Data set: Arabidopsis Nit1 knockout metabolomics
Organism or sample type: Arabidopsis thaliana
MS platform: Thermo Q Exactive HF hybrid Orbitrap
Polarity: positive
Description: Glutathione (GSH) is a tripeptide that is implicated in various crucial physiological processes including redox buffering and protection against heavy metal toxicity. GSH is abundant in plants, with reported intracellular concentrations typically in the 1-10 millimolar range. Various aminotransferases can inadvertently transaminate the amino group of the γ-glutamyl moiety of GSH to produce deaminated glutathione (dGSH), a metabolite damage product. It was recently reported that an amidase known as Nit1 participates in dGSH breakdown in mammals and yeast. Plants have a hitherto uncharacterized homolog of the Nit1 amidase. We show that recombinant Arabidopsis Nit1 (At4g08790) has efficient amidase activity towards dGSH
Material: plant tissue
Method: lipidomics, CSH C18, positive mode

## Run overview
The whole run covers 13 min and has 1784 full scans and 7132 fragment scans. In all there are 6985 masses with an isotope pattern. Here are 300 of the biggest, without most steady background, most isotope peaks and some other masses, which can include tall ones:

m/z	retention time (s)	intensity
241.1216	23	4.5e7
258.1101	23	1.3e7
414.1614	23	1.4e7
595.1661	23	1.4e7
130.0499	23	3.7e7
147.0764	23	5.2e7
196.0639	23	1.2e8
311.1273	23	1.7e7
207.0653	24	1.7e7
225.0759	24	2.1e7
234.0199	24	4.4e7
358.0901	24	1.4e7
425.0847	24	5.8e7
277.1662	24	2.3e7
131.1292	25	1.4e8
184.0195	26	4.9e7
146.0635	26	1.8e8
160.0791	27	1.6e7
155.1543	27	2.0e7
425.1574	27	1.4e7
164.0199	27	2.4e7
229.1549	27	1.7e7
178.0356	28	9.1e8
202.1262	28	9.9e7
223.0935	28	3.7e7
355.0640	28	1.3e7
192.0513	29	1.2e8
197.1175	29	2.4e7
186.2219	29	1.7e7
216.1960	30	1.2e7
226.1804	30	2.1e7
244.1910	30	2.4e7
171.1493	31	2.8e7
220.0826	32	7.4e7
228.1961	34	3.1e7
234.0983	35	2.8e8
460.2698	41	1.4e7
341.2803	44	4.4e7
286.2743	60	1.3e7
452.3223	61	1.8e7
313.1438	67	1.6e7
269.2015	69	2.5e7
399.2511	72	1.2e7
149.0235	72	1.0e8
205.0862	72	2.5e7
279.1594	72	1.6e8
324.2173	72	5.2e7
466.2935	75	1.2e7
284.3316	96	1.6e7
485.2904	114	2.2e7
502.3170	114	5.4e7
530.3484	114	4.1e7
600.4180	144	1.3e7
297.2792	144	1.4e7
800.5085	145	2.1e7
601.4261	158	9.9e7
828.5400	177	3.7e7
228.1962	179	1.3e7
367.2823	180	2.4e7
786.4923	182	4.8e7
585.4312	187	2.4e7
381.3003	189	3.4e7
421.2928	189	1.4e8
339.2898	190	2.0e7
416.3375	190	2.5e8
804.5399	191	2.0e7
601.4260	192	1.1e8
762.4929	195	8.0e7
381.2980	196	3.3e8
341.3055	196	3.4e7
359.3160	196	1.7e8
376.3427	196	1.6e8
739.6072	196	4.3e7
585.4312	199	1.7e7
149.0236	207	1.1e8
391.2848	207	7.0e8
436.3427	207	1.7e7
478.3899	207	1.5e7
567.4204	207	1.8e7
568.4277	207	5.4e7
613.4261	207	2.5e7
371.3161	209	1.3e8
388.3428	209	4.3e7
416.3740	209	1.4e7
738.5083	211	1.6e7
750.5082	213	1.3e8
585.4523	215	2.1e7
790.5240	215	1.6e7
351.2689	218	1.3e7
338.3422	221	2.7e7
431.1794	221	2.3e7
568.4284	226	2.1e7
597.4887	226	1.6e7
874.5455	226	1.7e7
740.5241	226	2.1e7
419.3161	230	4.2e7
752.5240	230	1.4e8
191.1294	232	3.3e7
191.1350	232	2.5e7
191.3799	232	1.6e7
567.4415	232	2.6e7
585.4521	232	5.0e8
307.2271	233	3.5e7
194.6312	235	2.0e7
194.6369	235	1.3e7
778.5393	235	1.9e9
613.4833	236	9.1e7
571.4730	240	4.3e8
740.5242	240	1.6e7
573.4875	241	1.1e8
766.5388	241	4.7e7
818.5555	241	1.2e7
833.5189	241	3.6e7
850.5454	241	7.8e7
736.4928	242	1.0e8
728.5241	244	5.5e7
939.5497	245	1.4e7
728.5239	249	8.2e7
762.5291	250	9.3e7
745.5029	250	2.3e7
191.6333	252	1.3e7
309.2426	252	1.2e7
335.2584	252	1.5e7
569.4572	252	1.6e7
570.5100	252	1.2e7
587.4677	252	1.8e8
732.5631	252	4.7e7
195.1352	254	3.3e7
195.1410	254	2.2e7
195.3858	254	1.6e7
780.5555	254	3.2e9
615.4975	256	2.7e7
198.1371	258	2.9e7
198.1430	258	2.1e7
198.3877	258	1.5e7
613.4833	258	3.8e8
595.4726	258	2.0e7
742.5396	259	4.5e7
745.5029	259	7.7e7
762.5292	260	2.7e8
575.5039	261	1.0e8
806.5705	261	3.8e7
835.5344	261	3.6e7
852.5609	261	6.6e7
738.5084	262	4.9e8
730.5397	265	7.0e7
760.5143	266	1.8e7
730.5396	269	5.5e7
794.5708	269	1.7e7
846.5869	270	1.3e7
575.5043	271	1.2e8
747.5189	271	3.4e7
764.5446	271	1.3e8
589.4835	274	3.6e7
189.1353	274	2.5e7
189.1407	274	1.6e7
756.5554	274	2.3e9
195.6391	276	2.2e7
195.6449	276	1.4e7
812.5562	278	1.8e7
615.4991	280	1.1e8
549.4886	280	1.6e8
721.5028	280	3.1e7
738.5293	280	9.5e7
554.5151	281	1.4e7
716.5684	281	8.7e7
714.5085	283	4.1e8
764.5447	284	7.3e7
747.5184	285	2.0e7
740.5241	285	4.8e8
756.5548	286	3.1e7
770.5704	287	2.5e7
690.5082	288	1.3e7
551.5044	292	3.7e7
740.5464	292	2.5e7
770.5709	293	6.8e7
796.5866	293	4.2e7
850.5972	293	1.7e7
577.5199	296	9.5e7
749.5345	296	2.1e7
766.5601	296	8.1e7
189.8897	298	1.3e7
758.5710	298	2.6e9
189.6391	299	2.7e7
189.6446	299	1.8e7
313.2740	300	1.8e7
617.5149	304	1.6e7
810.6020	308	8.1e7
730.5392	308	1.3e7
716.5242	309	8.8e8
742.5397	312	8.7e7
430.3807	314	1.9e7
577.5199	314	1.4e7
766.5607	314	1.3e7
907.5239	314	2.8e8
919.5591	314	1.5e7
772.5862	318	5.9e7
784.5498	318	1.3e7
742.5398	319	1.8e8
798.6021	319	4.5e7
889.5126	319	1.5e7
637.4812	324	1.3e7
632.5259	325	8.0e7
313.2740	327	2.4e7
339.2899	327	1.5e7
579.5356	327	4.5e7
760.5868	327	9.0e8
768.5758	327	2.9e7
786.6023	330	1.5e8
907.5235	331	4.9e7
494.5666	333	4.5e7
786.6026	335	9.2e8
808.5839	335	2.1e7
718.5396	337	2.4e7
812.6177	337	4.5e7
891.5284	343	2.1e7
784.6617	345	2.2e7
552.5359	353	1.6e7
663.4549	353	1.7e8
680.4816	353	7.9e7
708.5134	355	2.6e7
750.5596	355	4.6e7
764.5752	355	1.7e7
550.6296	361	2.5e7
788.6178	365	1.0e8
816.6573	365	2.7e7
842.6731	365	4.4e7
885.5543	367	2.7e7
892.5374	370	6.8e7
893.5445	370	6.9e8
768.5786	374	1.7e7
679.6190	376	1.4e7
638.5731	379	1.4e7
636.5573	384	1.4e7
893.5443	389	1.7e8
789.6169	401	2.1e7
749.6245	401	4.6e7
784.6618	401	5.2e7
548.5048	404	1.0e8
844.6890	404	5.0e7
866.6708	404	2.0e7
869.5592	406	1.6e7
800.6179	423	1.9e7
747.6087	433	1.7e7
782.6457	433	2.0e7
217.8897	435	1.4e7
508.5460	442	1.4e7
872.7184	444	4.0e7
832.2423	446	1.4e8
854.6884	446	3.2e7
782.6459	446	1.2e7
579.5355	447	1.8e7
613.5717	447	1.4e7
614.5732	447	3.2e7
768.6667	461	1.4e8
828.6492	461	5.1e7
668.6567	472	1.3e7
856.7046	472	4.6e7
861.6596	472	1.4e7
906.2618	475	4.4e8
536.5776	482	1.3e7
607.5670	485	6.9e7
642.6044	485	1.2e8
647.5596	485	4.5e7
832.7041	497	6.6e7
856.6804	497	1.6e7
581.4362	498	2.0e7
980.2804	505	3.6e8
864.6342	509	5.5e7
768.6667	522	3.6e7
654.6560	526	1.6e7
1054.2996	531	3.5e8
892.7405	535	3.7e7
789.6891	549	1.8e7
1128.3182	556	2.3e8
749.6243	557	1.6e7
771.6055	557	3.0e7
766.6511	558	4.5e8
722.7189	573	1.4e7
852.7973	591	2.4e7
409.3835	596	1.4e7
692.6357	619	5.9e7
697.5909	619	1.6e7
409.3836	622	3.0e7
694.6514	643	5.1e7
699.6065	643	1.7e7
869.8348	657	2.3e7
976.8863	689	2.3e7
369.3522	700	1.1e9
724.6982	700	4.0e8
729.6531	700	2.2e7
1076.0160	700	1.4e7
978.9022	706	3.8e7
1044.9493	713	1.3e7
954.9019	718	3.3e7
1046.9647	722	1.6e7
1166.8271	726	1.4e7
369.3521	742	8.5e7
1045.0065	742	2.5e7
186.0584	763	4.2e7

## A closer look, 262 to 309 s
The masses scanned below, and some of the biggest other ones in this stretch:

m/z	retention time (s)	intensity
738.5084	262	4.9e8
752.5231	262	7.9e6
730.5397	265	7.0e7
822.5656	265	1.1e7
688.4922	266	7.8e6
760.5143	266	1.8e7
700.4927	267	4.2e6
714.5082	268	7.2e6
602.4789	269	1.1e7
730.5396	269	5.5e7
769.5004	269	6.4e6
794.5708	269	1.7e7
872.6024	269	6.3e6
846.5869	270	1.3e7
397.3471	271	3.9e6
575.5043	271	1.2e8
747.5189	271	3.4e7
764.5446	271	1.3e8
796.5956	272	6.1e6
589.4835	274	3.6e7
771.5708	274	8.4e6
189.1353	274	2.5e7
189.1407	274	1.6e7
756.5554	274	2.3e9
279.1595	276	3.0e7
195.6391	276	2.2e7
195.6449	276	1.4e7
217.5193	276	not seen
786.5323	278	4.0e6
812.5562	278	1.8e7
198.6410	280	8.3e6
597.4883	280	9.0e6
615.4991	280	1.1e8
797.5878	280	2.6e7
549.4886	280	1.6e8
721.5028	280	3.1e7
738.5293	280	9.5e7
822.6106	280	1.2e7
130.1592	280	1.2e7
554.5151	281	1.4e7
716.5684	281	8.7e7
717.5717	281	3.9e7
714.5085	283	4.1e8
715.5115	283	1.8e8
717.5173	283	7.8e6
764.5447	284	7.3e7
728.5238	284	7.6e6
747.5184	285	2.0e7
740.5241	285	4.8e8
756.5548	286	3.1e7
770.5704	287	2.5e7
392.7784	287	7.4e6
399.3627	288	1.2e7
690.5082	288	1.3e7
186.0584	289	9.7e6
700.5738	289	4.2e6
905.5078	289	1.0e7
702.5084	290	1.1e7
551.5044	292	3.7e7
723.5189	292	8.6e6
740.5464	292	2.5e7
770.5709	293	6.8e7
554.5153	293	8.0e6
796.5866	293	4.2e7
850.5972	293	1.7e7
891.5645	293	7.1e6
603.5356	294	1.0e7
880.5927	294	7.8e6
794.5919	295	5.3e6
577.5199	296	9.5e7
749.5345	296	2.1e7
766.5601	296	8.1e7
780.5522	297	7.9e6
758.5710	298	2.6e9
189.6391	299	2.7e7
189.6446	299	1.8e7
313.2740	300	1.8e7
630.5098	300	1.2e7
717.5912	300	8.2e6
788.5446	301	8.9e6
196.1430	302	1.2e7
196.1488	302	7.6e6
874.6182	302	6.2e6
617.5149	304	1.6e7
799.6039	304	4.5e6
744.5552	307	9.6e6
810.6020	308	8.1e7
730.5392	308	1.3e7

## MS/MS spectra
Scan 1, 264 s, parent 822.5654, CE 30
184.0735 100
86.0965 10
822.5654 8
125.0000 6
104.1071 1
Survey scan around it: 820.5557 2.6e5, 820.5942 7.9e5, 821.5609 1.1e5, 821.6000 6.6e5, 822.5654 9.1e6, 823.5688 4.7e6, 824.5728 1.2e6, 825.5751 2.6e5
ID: Likely formula C46H80NO9P ([M+H]+, ion C46H81NO9P+). Class: Glycerophospholipids.
Assigned peaks: 822.5654: C46H81NO9P+ precursor; 184.0735: C5H15NO4P+; 125.0000: C2H6O4P+; 86.0965: C5H12N+

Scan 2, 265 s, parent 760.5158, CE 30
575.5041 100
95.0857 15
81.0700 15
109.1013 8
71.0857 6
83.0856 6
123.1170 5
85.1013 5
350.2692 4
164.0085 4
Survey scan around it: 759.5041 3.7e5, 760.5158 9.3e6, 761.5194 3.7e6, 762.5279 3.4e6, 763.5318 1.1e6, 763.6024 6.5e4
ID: [M+H]+ of PS 34:2, C40H74NO10P (rule-based lipid annotation). Only the total of carbons and double bonds is known.
Assigned peaks: 575.5041: C37H67O4+ (loss of C3H8NO6P); 350.2692: C21H36NO3+; 123.1170: C9H15+; 109.1013: C8H13+; 95.0857: C7H11+; 85.1013: C6H13+; 83.0856: C6H11+; 81.0700: C6H9+; 71.0857: C5H11+

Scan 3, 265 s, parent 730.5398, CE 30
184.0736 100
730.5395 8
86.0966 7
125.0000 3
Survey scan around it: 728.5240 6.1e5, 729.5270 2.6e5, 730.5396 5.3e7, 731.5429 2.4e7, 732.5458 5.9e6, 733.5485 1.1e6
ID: The ion is C40H77NO8P+. Class: Glycerophospholipids.
Assigned peaks: 730.5395: C40H77NO8P+ precursor; 184.0736: C5H15NO4P+; 86.0966: C5H12N+

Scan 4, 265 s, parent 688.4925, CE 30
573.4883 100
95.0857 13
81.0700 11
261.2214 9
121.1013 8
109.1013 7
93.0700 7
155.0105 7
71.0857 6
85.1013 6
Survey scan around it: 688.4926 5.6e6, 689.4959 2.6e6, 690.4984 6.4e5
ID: The ion is C37H71NO8P+. Class: Glycerophospholipids.
Assigned peaks: 261.2214: C18H29O+; 155.0105: C3H8O5P+; 121.1013: C9H13+; 109.1013: C8H13+; 95.0857: C7H11+; 93.0700: C7H9+; 85.1013: C6H13+; 81.0700: C6H9+; 71.0857: C5H11+

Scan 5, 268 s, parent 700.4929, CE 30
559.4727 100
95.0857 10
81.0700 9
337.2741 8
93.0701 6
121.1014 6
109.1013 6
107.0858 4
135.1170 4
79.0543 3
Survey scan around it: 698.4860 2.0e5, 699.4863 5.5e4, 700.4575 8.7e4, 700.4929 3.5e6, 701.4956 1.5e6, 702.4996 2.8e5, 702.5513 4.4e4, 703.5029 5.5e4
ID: Lipid: PE 33:3 (C38H70NO8P, [M+H]+). Only the total of carbons and double bonds is known.
Assigned peaks: 559.4727: C36H63O4+ (loss of C2H8NO4P); 337.2741: C21H37O3+; 121.1014: C9H13+; 109.1013: C8H13+; 107.0858: C8H11+; 95.0857: C7H11+; 93.0701: C7H9+; 81.0700: C6H9+

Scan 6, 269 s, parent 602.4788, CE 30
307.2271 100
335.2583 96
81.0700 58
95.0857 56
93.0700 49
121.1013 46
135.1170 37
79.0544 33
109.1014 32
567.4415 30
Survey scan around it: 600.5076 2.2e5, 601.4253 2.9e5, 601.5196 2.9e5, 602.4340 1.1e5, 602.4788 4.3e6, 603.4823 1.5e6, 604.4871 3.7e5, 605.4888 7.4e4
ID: The fragments point to diacylglycerol: DG 16:3_18:3, C37H60O5, [M+NH4]+. Double-bond positions are not determined.
Assigned peaks: 567.4415: C37H59O4+ (loss of H2O + NH3); 335.2583: C21H35O3+; 307.2271: C19H31O3+; 135.1170: C10H15+; 121.1013: C9H13+; 109.1014: C8H13+; 95.0857: C7H11+; 93.0700: C7H9+; 81.0700: C6H9+; 79.0544: C6H7+

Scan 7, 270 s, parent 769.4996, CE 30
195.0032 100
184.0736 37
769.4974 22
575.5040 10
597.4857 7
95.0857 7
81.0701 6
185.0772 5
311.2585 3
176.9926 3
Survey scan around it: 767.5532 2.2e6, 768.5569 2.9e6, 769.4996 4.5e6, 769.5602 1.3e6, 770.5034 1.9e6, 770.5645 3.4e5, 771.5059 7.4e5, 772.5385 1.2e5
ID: Low-mass fragments fit 95.0857 C7H11+, 81.0701 C6H9+.

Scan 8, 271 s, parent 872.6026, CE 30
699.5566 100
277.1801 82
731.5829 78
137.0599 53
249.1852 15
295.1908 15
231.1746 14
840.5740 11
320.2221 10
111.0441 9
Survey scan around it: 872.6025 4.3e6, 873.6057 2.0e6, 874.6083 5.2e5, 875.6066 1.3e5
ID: Tentative composition C47H87NO11P+.
Possible structures for C47H86NO11P [M+H]+ (probability): 19% CCCCCCCCC=CCCCCCCCCCCCCCC(=O)OCC(COP(=O)(O)OCCN)OC(=O)CC=CCC1C(O)CC(O)C1C=CC(O)CCCCC; 6% CCCCCCCCC=CCCCCCCCCCCCCCC(=O)OC(COC(=O)CC=CCC1C(O)CC(O)C1C=CC(O)CCCCC)COP(=O)(O)OCCN; 5% CCCCCC=CCC(O)C(O)CCCCCCCC(=O)OC(COC(=O)CCCCCCCCCCCCc1oc(CCCCC)c(C)c1C)COP(=O)(O)OCCN; 70% not listed
Assigned peaks: 840.5740: C46H83NO10P+ (loss of CH4O); 731.5829: C45H79O7+ (loss of C2H8NO4P); 320.2221: C19H30NO3+; 295.1908: C17H27O4+; 277.1801: C17H25O3+; 249.1852: C16H25O2+; 231.1746: C16H23O+; 137.0599: C8H9O2+; 111.0441: C6H7O2+

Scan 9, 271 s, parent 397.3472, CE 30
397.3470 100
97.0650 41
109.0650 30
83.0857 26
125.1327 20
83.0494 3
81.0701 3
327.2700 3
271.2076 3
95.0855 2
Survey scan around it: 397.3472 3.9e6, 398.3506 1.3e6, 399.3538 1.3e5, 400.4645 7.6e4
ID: The ion is C28H45O+.
Assigned peaks: 397.3470: C28H45O+ precursor; 125.1327: C9H17+; 109.0650: C7H9O+; 97.0650: C6H9O+; 95.0855: C7H11+; 83.0857: C6H11+; 83.0494: C5H7O+; 81.0701: C6H9+

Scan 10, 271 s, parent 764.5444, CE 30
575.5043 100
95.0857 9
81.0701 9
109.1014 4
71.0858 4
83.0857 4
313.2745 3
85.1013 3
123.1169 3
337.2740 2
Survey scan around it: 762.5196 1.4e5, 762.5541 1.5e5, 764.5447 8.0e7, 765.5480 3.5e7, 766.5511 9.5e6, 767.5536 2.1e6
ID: Lipid: PG 34:2 (C40H75O10P, [M+NH4]+). Sum composition; the individual chains are not resolved.
Assigned peaks: 575.5043: C37H67O4+; 109.1014: C8H13+; 95.0857: C7H11+; 83.0857: C6H11+; 81.0701: C6H9+; 71.0858: C5H11+

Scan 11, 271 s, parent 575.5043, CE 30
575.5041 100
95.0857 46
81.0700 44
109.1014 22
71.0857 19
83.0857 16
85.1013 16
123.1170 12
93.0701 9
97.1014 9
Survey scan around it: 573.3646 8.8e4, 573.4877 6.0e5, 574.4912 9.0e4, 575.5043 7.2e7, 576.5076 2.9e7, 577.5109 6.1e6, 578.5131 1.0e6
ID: Appears at about the same time as scan 10, whose fragments include this mass, so it may be a piece formed before the scan. Without that clue: Tentative composition C37H67O4+. This spectrum alone may not be enough to confirm it.
Assigned peaks: 575.5041: C37H67O4+ precursor; 123.1170: C9H15+; 109.1014: C8H13+; 97.1014: C7H13+; 95.0857: C7H11+; 93.0701: C7H9+; 85.1013: C6H13+; 83.0857: C6H11+; 81.0700: C6H9+; 71.0857: C5H11+

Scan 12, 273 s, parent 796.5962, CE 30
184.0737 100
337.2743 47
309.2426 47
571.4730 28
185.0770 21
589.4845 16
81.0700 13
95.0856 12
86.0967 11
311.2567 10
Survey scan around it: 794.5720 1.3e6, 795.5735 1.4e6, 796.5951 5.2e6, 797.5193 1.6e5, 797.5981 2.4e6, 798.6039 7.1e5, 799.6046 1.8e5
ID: Low-mass fragments fit 95.0856 C7H11+, 86.0967 C5H12N+, 81.0700 C6H9+.

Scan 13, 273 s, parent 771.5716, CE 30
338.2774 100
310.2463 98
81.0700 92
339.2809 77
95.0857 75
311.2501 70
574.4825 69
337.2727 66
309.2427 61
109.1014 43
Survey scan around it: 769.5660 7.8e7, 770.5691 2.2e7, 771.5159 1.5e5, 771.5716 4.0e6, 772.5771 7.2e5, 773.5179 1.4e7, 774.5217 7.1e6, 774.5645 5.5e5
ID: Low-mass fragments fit 109.1014 C8H13+, 95.0857 C7H11+, 81.0700 C6H9+.

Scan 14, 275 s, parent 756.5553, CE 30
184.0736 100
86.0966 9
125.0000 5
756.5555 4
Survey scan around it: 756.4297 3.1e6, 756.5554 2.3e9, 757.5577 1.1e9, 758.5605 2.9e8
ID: Likely formula C42H78NO8P ([M+H]+, ion C42H79NO8P+). Class: Glycerophospholipids.
Assigned peaks: 756.5555: C42H79NO8P+ precursor; 184.0736: C5H15NO4P+; 125.0000: C2H6O4P+; 86.0966: C5H12N+

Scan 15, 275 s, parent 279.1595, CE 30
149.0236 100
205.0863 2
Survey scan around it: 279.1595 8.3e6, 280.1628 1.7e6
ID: [M+H]+ of C16H22O4; a weak lead is Dibutyl phthalate, CCCCOC(=O)c1ccccc1C(=O)OCCCC or something close to it. Class: Benzene and substituted derivatives.
Possible structures for C16H22O4 [M+H]+ (probability): 47% Dibutyl phthalate, CCCCOC(=O)c1ccccc1C(=O)OCCCC; 8% Diisobutyl phthalate, CC(C)COC(=O)c1ccccc1C(=O)OCC(C)C; 6% Octyl hydrogen phthalate, CCCCCCCCOC(=O)c1ccccc1C(=O)O; 3% Butyl isobutyl phthalate, CCCCOC(=O)c1ccccc1C(=O)OCC(C)C; 36% not listed
Assigned peaks: 149.0236: C8H5O3+ (loss of C8H18O)

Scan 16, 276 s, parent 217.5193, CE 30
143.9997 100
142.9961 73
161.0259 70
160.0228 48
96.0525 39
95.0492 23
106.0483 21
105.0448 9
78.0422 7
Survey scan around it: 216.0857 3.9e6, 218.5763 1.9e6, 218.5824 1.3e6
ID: No annotation.

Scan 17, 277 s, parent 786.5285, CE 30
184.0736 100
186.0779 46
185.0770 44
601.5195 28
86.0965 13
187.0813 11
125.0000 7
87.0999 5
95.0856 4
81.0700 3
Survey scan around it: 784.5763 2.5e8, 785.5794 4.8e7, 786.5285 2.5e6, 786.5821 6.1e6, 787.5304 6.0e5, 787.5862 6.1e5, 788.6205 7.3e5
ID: Likely formula C42H76NO10P ([M+H]+, ion C42H77NO10P+). Class: Glycerophospholipids. A better scan would help confirm this. The spectrum may be mixed.
Assigned peaks: 601.5195: C39H69O4+ (loss of C3H8NO6P); 184.0736: C5H15NO4P+; 125.0000: C2H6O4P+; 95.0856: C7H11+; 86.0965: C5H12N+

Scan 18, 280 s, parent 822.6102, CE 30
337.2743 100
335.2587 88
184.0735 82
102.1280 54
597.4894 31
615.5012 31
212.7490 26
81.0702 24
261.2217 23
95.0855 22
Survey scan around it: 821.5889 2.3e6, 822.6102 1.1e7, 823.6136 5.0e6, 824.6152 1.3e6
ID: Low-mass fragments fit 102.1280 C6H16N+, 95.0855 C7H11+, 81.0702 C6H9+.

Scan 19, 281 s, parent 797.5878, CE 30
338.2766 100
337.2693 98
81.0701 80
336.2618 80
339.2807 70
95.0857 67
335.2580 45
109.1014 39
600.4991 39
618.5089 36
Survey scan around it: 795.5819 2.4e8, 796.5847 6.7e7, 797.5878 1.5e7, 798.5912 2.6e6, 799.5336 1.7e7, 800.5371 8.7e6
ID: Tentative composition C45H83NO8P+. The selected precursor is its M+1 isotope peak.

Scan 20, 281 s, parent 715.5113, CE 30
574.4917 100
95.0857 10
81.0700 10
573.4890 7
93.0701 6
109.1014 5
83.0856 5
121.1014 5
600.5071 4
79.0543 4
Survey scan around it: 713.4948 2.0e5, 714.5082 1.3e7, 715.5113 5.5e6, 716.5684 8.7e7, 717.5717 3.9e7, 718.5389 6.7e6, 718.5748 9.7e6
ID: The ion is C39H73NO8P+. The selected precursor is its M+1 isotope peak.

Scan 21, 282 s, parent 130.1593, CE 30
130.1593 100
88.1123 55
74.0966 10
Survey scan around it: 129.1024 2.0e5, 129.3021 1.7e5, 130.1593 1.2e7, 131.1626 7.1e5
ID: The ion is C8H20N+.
Assigned peaks: 130.1593: C8H20N+ precursor; 88.1123: C5H14N+ (loss of C3H6); 74.0966: C4H12N+ (loss of C4H8)

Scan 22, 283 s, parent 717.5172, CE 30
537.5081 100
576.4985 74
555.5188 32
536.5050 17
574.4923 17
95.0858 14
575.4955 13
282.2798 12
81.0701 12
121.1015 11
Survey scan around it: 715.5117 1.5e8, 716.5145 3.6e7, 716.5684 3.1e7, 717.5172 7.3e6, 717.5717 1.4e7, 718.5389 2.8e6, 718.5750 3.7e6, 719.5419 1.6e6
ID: Neutral losses: C2H8NO4P to 576.4985. Low-mass fragments fit 121.1015 C9H13+, 95.0858 C7H11+, 81.0701 C6H9+. The spectrum may be mixed.

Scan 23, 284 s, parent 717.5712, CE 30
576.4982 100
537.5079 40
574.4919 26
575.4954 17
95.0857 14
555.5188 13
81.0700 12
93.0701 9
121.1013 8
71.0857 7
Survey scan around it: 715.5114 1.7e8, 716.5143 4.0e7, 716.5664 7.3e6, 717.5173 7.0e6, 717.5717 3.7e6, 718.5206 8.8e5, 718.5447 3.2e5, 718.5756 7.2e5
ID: The ion is C40H78NO9+. Class: Sphingolipids. The selected precursor is its M+1 isotope peak. The spectrum may be mixed.

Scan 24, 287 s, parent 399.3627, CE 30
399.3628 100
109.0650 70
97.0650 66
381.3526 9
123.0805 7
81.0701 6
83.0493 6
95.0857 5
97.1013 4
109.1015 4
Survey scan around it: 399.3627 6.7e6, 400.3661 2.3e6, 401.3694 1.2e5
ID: Tentatively campest-4-en-3-one, CC(C)C(C)CCC(C)C1CCC2C3CCC4=CC(=O)CCC4(C)C3CCC12C (C28H46O, [M+H]+). Class: Steroids and steroid derivatives.
Possible structures for C28H46O [M+H]+ (probability): 70% campest-4-en-3-one, CC(C)C(C)CCC(C)C1CCC2C3CCC4=CC(=O)CCC4(C)C3CCC12C; 3% CCC(C)CCCC(C)C1CCC2C3CCC4=CC(=O)CCC4(C)C3CCC12C; 27% not listed
Assigned peaks: 399.3628: C28H47O+ precursor; 381.3526: C28H45+ (loss of H2O); 123.0805: C8H11O+; 109.1015: C8H13+; 109.0650: C7H9O+; 97.1013: C7H13+; 97.0650: C6H9O+; 95.0857: C7H11+; 83.0493: C5H7O+; 81.0701: C6H9+

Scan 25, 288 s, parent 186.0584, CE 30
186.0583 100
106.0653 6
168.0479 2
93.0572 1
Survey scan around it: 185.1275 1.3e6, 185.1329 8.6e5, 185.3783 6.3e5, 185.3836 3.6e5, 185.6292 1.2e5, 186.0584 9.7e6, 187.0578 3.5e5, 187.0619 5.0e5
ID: Tentative composition C8H12NO2S+. This spectrum alone may not be enough to confirm it.
Assigned peaks: 186.0583: C8H12NO2S+ precursor; 168.0479: C8H10NOS+ (loss of H2O); 106.0653: C7H8N+ (loss of CH4O2S); 93.0572: C6H7N+•

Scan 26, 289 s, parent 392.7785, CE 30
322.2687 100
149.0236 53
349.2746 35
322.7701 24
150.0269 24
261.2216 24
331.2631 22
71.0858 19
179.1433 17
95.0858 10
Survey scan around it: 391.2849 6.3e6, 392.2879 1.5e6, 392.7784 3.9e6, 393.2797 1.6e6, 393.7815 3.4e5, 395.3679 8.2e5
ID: Likely multiply charged ion. Another ion of the same compound would help confirm this.

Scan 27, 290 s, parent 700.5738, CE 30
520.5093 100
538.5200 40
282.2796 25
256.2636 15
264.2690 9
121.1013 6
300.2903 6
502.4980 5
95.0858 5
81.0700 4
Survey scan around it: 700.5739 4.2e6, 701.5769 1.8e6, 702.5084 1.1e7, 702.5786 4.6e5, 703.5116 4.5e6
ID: A weak lead: HexCer 34:1;O2, C40H77NO8, [M+H]+.
Assigned peaks: 538.5200: C34H68NO3+ (loss of C6H10O5); 520.5093: C34H66NO2+ (loss of C6H12O6); 502.4980: C34H64NO+ (loss of C6H14O7); 300.2903: C18H38NO2+; 282.2796: C18H36NO+; 264.2690: C18H34N+; 256.2636: C16H34NO+; 121.1013: C9H13+; 95.0858: C7H11+

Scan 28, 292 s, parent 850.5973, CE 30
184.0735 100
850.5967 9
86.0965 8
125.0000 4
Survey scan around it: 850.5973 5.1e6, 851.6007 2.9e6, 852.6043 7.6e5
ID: Likely formula C48H84NO9P ([M+H]+, ion C48H85NO9P+). Class: Glycerophospholipids.
Assigned peaks: 850.5967: C48H85NO9P+ precursor; 184.0735: C5H15NO4P+; 125.0000: C2H6O4P+; 86.0965: C5H12N+

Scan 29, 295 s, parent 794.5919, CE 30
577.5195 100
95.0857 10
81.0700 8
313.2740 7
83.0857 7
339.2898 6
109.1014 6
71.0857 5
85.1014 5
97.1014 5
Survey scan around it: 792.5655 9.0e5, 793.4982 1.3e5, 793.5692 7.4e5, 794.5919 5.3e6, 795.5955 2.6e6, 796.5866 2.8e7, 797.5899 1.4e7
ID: Tentative composition C42H85NO10P+.
Assigned peaks: 577.5195: C37H69O4+; 339.2898: C21H39O3+; 313.2740: C19H37O3+; 109.1014: C8H13+; 97.1014: C7H13+; 95.0857: C7H11+; 85.1014: C6H13+; 83.0857: C6H11+; 81.0700: C6H9+; 71.0857: C5H11+

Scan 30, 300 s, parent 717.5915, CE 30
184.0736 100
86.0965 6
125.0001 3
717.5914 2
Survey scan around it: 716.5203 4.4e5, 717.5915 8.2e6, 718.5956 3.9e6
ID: A weak lead: SM 35:1;O2, C40H82N2O6P, [M]+.
Assigned peaks: 717.5914: C40H82N2O6P+ precursor; 184.0736: C5H15NO4P+; 86.0965: C5H12N+

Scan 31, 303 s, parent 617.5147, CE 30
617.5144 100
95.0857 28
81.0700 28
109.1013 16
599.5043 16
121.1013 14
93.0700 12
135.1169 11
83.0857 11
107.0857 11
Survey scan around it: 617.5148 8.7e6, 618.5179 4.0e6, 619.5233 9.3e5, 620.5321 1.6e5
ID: Tentative composition C39H69O5+.
Assigned peaks: 617.5144: C39H69O5+ precursor; 599.5043: C39H67O4+ (loss of H2O); 135.1169: C10H15+; 121.1013: C9H13+; 109.1013: C8H13+; 107.0857: C8H11+; 95.0857: C7H11+; 93.0700: C7H9+; 83.0857: C6H11+; 81.0700: C6H9+

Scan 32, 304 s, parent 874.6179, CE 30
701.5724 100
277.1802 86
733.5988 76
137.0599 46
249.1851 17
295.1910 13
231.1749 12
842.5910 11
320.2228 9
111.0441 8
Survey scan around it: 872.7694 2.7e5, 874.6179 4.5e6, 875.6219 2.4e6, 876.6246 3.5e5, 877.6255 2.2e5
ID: Tentative composition C47H89NO11P+.
Possible structures for C47H88NO11P [M+H]+ (probability): 27% CCCCCCCCCCCCCCCCCCCCCCCC(=O)OCC(COP(=O)(O)OCCN)OC(=O)CC=CCC1C(O)CC(O)C1C=CC(O)CCCCC; 15% CCCCCCCCCCCCCCCCCCCCCCCC(=O)OC(COC(=O)CC=CCC1C(O)CC(O)C1C=CC(O)CCCCC)COP(=O)(O)OCCN; 6% CCCCCCCCCCCCCCCCCCCCCC(=O)OC(COC(=O)CCCCCCC1C(=O)CC(O)C1C=CC(O)CCCCC)COP(=O)(O)OCCN; 5% CCCCCCCCCCCCCCCCCCCCCC(=O)OCC(COP(=O)(O)OCCN)OC(=O)CCCCCCC1C(=O)CC(O)C1C=CC(O)CCCCC; 47% not listed
Assigned peaks: 842.5910: C46H85NO10P+ (loss of CH4O); 733.5988: C45H81O7+ (loss of C2H8NO4P); 701.5724: C44H77O6+; 320.2228: C19H30NO3+; 295.1910: C17H27O4+; 277.1802: C17H25O3+; 249.1851: C16H25O2+; 231.1749: C16H23O+; 137.0599: C8H9O2+; 111.0441: C6H7O2+

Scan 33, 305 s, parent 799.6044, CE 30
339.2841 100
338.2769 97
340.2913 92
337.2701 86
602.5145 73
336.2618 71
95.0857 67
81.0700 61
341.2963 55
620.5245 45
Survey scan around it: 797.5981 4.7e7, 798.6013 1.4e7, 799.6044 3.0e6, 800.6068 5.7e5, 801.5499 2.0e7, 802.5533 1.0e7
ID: Low-mass fragments fit 95.0857 C7H11+, 81.0700 C6H9+.

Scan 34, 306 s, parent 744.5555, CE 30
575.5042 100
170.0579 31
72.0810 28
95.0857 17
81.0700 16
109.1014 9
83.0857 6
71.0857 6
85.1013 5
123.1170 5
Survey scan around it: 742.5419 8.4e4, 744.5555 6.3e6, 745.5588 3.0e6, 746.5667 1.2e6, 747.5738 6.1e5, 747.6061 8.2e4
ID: Likely formula C41H78NO8P ([M+H]+, ion C41H79NO8P+). Class: Glycerophospholipids.
Possible structures for C41H78NO8P [M+H]+ (probability): 23% CCCCCC=CCC=CCCCCCCCC(=O)OCC(COP(=O)(O)OCCN(C)C)OC(=O)CCCCCCCCCCCCCCC; 21% CCCCCC=CCC=CCCCCCCCC(=O)OC(COC(=O)CCCCCCCCCCCCCCC)COP(=O)(O)OCCN(C)C; 5% CCCCC=CCCCCCCCC(=O)OCC(COP(=O)(O)OCCN(C)C)OC(=O)CCCCCCCCCC=CCCCCCCCC; 4% CCCCC=CCCCCCCCC(=O)OC(COC(=O)CCCCCCCCCC=CCCCCCCCC)COP(=O)(O)OCCN(C)C; 47% not listed
Assigned peaks: 575.5042: C37H67O4+ (loss of C4H12NO4P); 170.0579: C4H13NO4P+; 123.1170: C9H15+; 109.1014: C8H13+; 95.0857: C7H11+; 85.1013: C6H13+; 83.0857: C6H11+; 81.0700: C6H9+; 72.0810: C4H10N+; 71.0857: C5H11+

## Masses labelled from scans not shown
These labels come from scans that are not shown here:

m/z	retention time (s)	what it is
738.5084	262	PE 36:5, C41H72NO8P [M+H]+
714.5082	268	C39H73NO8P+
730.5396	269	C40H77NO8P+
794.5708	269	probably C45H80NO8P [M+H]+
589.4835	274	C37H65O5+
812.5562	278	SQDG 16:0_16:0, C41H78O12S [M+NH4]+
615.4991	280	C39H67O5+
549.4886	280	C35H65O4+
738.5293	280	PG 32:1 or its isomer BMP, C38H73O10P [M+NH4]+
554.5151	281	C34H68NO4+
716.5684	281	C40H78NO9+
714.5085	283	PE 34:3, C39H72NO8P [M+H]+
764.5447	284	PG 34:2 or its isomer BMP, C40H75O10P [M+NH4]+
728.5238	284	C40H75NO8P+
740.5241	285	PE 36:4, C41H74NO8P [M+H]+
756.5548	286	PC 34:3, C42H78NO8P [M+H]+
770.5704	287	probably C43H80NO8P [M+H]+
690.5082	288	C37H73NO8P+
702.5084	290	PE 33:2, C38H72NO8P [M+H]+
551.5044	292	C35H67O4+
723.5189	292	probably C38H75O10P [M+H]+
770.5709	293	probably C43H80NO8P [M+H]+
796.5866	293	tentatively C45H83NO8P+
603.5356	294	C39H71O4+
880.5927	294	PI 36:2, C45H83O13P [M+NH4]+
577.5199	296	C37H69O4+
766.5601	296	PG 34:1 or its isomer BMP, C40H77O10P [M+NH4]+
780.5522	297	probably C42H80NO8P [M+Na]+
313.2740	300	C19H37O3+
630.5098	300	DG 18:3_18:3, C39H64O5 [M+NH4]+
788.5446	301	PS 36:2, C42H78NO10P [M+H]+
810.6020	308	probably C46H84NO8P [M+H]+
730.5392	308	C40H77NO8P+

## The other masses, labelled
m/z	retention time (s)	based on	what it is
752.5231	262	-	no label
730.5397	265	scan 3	C40H77NO8P+
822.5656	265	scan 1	probably C46H80NO9P [M+H]+
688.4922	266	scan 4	C37H71NO8P+
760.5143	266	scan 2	PS 34:2, C40H74NO10P [M+H]+
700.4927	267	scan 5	PE 33:3, C38H70NO8P [M+H]+
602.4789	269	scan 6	DG 16:3_18:3, C37H60O5 [M+NH4]+
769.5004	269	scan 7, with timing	probably [M+Na]+ of the molecule that gives 764.5446 (PG 34:2 or its isomer BMP)
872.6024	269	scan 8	tentatively C47H87NO11P+
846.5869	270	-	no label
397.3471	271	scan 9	C28H45O+
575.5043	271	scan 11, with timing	C37H67O4+, probably an in-source fragment of the molecule that gives 764.5446 (PG 34:2 or its isomer BMP)
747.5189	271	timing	probably [M+H]+ of the molecule that gives 764.5446 (PG 34:2 or its isomer BMP)
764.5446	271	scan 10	PG 34:2 or its isomer BMP, C40H75O10P [M+NH4]+
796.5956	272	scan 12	no label
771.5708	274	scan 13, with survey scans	probably an isotope peak of 768.5625
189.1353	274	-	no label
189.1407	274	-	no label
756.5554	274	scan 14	probably C42H78NO8P [M+H]+
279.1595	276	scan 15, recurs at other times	tentatively Dibutyl phthalate or an isomer, C16H22O4 [M+H]+, usually a lab contaminant (perhaps background, or a peak's tail)
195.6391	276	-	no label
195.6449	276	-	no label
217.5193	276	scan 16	no label
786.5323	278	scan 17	probably C42H76NO10P [M+H]+ (the spectrum may be mixed)
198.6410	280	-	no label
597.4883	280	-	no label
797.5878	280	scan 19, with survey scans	probably an isotope peak of 794.5789
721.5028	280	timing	probably [M+H]+ of the molecule that gives 738.5293 (PG 32:1 or its isomer BMP)
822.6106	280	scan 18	no label
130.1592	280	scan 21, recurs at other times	C8H20N+ (perhaps background, or a peak's tail)
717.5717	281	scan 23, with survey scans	probably an isotope peak of 716.5684
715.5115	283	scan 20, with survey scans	probably an isotope peak of 714.5085
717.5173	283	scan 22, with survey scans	probably an isotope peak of 714.5085
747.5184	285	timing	probably [M+H]+ of the molecule that gives 764.5447 (PG 34:2 or its isomer BMP)
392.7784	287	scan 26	probably a multiply charged ion
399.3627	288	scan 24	tentatively campest-4-en-3-one, C28H46O [M+H]+
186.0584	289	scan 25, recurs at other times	tentatively C8H12NO2S+ (perhaps background, or a peak's tail)
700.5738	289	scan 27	tentatively HexCer 34:1;O2, C40H77NO8 [M+H]+
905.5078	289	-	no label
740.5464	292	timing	probably [M+NH4]+ of the molecule that gives 723.5189 (C38H75O10P)
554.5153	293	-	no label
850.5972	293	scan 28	probably C48H84NO9P [M+H]+
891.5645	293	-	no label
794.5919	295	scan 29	tentatively C42H85NO10P+
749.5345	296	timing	probably [M+H]+ of the molecule that gives 766.5601 (PG 34:1 or its isomer BMP)
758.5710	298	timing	probably [M+H]+ of the molecule that gives 780.5522 (C42H80NO8P)
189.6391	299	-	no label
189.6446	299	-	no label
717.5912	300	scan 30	tentatively SM 35:1;O2, C40H82N2O6P [M]+
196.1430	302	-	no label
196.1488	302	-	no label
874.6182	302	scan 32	tentatively C47H89NO11P+
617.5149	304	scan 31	tentatively C39H69O5+
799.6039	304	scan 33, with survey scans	probably an isotope peak of 796.5945
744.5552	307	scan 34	probably C41H78NO8P [M+H]+

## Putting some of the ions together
- At 271 s, 4 masses probably come from one molecule, PG 34:2 or its isomer BMP (C40H75O10P): 764.5446 [M+NH4]+, 747.5189 [M+H]+, 769.5004 [M+Na]+ and 575.5043 fragment.
- At 280 s, 2 masses probably come from one molecule, PG 32:1 or its isomer BMP (C38H73O10P): 738.5293 [M+NH4]+ and 721.5028 [M+H]+.
- At 284 s, 2 masses probably come from one molecule, PG 34:2 or its isomer BMP (C40H75O10P): 764.5447 [M+NH4]+ and 747.5184 [M+H]+.
- At 292 s, 2 masses probably come from one molecule, C38H75O10P: 723.5189 [M+H]+ and 740.5464 [M+NH4]+.
- At 296 s, 2 masses probably come from one molecule, PG 34:1 or its isomer BMP (C40H77O10P): 766.5601 [M+NH4]+ and 749.5345 [M+H]+.
- At 297 s, 2 masses probably come from one molecule, C42H80NO8P: 780.5522 [M+Na]+ and 758.5710 [M+H]+.